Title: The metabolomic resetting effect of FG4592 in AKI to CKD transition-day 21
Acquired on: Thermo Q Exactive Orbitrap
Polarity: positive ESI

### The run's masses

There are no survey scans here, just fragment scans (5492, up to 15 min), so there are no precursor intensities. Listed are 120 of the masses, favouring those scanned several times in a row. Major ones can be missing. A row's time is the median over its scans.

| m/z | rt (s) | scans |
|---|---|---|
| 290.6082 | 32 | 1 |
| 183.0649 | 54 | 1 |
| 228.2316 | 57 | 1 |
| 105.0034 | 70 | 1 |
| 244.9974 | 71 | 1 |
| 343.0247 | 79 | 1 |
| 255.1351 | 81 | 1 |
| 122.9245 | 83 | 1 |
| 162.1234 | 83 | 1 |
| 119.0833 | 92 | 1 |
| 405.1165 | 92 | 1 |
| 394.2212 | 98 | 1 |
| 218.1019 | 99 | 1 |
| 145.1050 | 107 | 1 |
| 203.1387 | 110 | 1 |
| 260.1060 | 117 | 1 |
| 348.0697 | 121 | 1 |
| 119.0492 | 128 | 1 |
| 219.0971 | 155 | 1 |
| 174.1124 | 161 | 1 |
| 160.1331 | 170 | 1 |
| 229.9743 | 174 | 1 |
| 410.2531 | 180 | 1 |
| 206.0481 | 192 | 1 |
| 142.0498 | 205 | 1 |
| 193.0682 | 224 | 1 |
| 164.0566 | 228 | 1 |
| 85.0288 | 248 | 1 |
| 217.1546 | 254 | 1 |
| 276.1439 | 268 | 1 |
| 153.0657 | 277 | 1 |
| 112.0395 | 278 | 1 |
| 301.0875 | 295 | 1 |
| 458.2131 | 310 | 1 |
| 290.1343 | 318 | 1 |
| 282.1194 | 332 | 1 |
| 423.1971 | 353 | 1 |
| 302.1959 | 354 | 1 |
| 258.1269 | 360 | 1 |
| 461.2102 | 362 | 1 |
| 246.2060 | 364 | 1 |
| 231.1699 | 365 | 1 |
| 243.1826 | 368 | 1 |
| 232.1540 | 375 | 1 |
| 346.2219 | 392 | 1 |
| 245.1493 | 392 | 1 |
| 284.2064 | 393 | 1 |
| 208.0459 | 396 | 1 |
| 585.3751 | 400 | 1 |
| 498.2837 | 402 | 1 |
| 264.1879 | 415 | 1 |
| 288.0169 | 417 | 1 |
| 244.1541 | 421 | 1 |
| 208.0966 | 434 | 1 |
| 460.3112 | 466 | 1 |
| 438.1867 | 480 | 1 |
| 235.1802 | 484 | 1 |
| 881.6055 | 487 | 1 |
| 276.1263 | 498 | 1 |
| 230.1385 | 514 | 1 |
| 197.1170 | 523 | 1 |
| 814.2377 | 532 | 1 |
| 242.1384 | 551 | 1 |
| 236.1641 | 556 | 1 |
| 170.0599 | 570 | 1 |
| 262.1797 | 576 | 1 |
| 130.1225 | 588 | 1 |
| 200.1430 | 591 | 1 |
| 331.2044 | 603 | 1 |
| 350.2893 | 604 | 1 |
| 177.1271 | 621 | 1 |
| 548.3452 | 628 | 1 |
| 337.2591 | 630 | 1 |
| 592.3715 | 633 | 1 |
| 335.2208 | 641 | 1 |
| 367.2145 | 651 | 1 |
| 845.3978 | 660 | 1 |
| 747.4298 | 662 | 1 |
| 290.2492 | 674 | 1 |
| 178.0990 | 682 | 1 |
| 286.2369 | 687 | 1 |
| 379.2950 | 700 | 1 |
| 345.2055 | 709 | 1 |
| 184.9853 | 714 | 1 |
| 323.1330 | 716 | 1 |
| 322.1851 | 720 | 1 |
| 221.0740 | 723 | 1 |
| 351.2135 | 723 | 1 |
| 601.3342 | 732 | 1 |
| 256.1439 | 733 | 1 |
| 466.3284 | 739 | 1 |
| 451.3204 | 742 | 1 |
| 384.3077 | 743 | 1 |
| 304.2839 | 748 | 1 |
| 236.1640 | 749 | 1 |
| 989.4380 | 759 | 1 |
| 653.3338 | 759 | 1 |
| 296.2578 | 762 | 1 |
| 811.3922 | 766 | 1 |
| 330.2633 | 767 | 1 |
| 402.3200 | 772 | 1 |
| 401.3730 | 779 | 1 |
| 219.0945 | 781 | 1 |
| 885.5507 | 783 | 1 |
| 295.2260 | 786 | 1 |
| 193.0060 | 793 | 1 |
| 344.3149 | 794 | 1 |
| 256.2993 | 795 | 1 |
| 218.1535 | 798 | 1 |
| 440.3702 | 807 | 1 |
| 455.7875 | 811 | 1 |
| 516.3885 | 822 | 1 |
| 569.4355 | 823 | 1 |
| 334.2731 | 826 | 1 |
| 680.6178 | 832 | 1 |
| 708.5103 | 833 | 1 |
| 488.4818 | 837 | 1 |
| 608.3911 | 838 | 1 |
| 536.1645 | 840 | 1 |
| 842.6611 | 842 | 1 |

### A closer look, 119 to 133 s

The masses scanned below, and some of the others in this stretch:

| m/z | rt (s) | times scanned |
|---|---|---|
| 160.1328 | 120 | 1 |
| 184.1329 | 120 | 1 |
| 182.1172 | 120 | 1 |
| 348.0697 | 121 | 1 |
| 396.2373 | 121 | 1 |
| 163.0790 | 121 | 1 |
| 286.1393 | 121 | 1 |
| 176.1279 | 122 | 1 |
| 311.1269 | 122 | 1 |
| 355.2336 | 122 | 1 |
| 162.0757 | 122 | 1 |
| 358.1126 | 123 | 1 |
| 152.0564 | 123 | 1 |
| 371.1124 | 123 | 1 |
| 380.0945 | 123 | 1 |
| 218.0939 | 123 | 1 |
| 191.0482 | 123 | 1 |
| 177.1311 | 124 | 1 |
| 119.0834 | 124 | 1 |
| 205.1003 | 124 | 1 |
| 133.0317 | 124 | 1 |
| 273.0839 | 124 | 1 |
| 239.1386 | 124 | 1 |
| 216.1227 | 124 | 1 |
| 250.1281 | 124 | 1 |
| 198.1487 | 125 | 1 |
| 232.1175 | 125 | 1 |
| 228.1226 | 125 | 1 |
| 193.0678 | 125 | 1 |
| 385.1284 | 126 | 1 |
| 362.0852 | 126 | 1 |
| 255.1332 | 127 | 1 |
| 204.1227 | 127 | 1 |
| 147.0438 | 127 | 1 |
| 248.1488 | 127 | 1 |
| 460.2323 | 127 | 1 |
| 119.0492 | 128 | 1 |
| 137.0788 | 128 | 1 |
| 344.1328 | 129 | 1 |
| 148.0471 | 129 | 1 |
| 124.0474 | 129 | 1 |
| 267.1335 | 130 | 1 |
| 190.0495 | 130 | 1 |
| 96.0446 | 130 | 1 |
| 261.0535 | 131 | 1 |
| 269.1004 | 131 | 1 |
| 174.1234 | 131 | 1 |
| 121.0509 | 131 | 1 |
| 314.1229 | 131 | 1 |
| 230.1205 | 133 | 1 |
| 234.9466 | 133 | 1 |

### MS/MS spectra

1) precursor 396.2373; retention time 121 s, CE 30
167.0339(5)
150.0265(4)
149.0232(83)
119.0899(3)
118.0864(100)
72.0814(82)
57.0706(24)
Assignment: Level 4: C21H34NO6+.

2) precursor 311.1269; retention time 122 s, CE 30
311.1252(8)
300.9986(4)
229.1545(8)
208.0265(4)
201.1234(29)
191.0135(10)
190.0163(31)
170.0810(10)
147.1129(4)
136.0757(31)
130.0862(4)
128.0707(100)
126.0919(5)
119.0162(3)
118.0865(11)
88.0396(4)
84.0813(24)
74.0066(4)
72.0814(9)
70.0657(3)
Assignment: Low-mass fragments fit 136.0757 C8H10NO+, 128.0707 C6H10NO2+, 118.0865 C5H12NO2+, 84.0813 C5H10N+, 72.0814 C4H10N+. No confident formula. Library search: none.

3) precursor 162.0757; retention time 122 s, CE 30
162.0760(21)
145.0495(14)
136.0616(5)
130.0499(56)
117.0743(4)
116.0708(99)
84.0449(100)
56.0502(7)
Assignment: Glutamic acid gamma methyl ester, C6H11NO4, [M+H]+, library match (level 2). SMILES COC(=O)CCC(N)C(=O)O

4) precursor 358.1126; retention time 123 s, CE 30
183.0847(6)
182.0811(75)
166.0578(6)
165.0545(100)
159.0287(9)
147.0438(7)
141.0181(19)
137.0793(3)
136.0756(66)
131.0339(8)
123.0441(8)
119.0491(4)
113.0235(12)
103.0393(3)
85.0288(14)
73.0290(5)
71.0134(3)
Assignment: C15H20NO9+; most likely C15H19NO9 as [M+H]+. No structure assigned. Estimated probability 0.99. Class: Carboxylic acids and derivatives.
Structure candidates for C15H19NO9 [M+H]+, most likely first:
NC(Cc1ccc(OC2OC(C(=O)O)C(O)C(O)C2O)cc1)C(=O)O (in silico) (0.07)
O=C(O)C(Cc1ccc(O)cc1)NC1OC(C(=O)O)C(O)C(O)C1O (in silico) (0.06)
other (0.87)

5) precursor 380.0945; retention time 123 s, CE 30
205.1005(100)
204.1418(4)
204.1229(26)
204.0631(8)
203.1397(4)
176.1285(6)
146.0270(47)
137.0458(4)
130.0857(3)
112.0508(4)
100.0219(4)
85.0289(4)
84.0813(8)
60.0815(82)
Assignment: Appears at about the same time as scan 4, and the two masses fit one molecule, C15H19NO9, as [M+H]+ there and [M+Na]+ here. The ion is then C15H19NNaO9+.

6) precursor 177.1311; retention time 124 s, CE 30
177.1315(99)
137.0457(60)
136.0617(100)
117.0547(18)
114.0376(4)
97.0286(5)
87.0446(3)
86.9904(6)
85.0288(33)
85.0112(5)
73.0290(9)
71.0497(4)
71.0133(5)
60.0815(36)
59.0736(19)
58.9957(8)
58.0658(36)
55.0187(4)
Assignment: The ion is C8H18NO3+. What was isolated is the M+1 isotope of that ion. The spectrum may be mixed.

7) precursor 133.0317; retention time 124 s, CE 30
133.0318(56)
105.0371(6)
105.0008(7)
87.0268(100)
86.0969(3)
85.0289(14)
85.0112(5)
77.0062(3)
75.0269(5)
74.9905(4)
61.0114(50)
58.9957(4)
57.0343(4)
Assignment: C5H9O2S+; most likely C5H8O2S as [M+H]+. No structure assigned. Estimated probability 0.93. Class: Lactones.
Structure candidates for C5H8O2S [M+H]+, most likely first:
3-methylsulfanyloxolan-2-one, CSC1CCOC1=O (0.42)
other (0.58)

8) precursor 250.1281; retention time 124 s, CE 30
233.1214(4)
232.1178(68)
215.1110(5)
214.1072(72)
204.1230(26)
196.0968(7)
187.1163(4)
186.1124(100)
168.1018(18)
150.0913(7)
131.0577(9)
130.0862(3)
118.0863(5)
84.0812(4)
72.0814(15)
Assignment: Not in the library, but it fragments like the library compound (CC(C)CC(NC(C=O)C(O)C(O)C(O)CO)C(=O)O) offset by -44.0262 = -C2H4O. That gives C10H19NO6 ([M+H]+). The link is tentative.

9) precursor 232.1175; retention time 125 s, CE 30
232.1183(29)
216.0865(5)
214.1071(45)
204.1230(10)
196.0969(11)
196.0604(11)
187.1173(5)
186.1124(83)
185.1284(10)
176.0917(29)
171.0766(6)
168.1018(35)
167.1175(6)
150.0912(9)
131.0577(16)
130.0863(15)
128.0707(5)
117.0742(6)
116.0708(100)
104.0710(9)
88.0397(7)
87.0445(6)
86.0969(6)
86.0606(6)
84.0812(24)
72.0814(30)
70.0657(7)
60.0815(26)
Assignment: Appears at about the same time as scan 8, and the two masses fit one molecule, C10H19NO6, as [M+H]+ there and [M+H-H2O]+ here. The ion is then C10H18NO5+.

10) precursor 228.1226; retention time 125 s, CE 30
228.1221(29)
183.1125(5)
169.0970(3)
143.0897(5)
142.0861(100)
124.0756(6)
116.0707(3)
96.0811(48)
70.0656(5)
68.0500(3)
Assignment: Ion formula probably C11H18NO4+. Estimated probability 0.80.

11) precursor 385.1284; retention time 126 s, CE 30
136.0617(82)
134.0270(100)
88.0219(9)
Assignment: Level 2: S-adenosylhomocysteine | C14H20N6O5S | [M+H]+ | Nc1ncnc2c1ncn2C1OC(CSCCC(N)C(=O)O)C(O)C1O

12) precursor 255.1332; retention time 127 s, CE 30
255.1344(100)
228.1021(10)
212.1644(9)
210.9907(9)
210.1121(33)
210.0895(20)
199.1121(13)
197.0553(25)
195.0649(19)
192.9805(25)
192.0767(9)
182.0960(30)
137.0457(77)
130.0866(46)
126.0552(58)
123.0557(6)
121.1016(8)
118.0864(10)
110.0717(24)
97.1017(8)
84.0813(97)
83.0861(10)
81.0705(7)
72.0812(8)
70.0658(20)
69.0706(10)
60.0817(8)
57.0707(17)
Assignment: Neutral losses: CH3NO to 210.1121. Low-mass fragments fit 130.0866 C6H12NO2+, 126.0552 C6H8NO2+, 110.0717 C5H8N3+, 84.0813 C5H10N+, 70.0658 C4H8N+. No confident formula. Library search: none.

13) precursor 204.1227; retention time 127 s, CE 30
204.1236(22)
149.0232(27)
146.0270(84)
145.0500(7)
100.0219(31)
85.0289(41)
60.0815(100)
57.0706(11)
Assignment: The ion is C9H18NO4+. Estimated probability 1.00.

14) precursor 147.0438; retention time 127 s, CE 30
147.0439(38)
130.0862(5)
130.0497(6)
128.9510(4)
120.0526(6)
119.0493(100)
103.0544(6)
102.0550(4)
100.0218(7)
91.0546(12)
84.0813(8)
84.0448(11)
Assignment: The ion is C9H7O2+. Estimated probability 1.00.

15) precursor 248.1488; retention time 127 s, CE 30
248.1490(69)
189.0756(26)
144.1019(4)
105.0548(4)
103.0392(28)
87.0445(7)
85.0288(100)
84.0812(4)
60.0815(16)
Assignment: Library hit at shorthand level: CAR 4:0;O | C11H21NO5 | [M+H]+. Only the carbons, unsaturation and extra oxygens of the chain are known. Belongs to acylcarnitine.

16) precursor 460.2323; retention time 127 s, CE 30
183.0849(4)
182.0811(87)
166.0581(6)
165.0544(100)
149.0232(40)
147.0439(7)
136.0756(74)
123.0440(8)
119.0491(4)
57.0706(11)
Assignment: Precursor ion composition C25H34NO7+; no structure assigned.

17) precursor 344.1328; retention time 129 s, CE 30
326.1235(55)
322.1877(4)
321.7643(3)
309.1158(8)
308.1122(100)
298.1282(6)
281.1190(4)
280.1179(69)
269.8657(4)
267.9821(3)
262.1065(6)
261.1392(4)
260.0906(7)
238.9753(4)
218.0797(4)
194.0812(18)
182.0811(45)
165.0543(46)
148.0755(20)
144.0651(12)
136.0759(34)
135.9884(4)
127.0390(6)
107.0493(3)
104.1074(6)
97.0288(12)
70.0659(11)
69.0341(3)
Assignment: Neutral losses: H2O to 326.1235, 2 H2O to 308.1122, CH2O2 + H2O to 280.1179, C6H10O5 to 182.0811. The ion is C15H22NO8+. Estimated probability 1.00. Class: Carboxylic acids and derivatives.

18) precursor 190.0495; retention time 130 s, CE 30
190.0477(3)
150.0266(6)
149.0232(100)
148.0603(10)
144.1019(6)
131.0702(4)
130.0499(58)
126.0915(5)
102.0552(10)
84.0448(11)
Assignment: The ion is C10H8NO3+. This ion alone may not settle the call. Estimated probability 0.94.

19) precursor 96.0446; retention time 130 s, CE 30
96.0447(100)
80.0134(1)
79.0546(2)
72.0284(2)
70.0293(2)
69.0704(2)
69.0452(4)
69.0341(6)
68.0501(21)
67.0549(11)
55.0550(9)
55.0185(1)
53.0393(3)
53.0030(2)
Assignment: Neutral losses: HCN to 69.0341, CO to 68.0501, HNCO to 53.0393. Ion formula probably C5H6NO+. May be an in-source fragment. Estimated probability 0.57.

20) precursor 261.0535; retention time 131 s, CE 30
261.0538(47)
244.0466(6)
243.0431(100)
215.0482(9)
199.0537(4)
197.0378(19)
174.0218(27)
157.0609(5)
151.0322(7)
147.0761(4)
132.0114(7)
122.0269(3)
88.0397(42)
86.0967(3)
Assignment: The ion is C9H13N2O5S+. Estimated probability 1.00. Class: Carboxylic acids and derivatives.

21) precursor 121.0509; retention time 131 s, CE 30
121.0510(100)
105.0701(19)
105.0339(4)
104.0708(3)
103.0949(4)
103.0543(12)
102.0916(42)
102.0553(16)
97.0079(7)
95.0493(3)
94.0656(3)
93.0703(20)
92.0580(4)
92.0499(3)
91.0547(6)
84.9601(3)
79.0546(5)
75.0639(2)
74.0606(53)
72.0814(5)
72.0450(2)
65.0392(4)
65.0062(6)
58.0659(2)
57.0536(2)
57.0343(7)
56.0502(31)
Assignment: Low-mass fragments fit 92.0499 C6H6N+, 91.0547 C7H7+, 79.0546 C6H7+, 65.0392 C5H5+. No confident formula. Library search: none. The spectrum may be mixed.

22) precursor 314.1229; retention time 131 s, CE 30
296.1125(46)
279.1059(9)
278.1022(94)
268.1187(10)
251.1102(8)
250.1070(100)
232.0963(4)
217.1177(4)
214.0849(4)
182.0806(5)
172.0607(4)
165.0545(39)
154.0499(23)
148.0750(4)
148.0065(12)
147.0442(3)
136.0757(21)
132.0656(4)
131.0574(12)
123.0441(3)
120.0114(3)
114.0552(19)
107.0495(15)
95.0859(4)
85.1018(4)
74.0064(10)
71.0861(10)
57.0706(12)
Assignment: C14H20NO7+; most likely C14H19NO7 as [M+H]+. No structure assigned. Estimated probability 0.98. Class: Carboxylic acids and derivatives.
Structure candidates for C14H19NO7 [M+H]+, most likely first:
O=C(O)C(Cc1ccc(O)cc1)NCC1(O)OCC(O)C1O (in silico) (0.08)
O=C(O)C(Cc1ccc(O)cc1)NCC(=O)C(O)C(O)CO (in silico) (0.04)
other (0.88)

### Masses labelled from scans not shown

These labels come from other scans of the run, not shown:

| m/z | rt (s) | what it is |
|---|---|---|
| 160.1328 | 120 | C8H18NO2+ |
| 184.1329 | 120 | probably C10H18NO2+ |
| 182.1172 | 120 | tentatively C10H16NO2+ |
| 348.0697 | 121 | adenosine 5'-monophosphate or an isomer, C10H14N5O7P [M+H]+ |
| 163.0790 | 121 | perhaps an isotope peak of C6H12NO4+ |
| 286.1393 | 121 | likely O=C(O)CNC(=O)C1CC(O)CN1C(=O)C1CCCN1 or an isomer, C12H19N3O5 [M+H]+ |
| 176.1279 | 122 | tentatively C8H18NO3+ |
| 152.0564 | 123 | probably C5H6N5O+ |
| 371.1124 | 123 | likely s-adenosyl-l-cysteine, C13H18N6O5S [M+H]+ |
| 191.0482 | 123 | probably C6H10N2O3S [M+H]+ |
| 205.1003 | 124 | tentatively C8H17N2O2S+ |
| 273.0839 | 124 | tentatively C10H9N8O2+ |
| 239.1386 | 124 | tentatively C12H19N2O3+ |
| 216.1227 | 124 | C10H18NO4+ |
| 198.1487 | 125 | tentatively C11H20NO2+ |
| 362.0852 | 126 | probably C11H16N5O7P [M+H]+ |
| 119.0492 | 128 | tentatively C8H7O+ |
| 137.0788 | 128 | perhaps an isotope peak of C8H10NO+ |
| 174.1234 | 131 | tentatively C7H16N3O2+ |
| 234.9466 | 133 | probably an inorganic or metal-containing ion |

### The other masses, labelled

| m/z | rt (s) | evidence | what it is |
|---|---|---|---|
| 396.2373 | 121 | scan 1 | C21H34NO6+ |
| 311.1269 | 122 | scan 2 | unassigned |
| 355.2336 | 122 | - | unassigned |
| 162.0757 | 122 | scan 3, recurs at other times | putatively Glutamic acid gamma methyl ester, C6H11NO4 [M+H]+ (perhaps background, or a peak's tail) |
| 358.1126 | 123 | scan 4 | probably C15H19NO9 [M+H]+ |
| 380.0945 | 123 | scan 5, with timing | probably [M+Na]+ of the molecule that gives 358.1126 (C15H19NO9) |
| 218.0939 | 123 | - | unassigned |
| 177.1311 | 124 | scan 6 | perhaps an isotope peak of C8H18NO3+ |
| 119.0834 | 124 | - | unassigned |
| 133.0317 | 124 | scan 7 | probably C5H8O2S [M+H]+ |
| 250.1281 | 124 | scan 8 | probably C10H19NO6 [M+H]+ |
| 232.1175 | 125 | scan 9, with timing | probably [M+H-H2O]+ of the molecule that gives 250.1281 (C10H19NO6) |
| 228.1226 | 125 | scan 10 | tentatively C11H18NO4+ |
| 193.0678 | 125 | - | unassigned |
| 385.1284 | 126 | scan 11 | putatively S-adenosylhomocysteine, C14H20N6O5S [M+H]+ |
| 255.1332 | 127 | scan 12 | unassigned |
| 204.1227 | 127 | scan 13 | C9H18NO4+ |
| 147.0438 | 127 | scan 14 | C9H7O2+ |
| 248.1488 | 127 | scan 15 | putatively CAR 4:0;O, C11H21NO5 [M+H]+ |
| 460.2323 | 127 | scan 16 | C25H34NO7+ |
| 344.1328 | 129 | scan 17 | C15H22NO8+ |
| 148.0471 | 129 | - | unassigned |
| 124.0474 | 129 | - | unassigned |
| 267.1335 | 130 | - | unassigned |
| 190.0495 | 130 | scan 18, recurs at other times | probably C10H8NO3+ (perhaps background, or a peak's tail) |
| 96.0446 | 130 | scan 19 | tentatively C5H6NO+ |
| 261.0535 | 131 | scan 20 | C9H13N2O5S+ |
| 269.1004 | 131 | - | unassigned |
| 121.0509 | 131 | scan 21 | unassigned |
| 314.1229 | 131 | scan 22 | probably C14H19NO7 [M+H]+ |
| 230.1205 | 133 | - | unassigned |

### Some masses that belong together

- At 123 s, 2 masses probably come from one molecule, C15H19NO9: 358.1126 [M+H]+ and 380.0945 [M+Na]+.
- At 124 s, 2 masses probably come from one molecule, C10H19NO6: 250.1281 [M+H]+ and 232.1175 [M+H-H2O]+.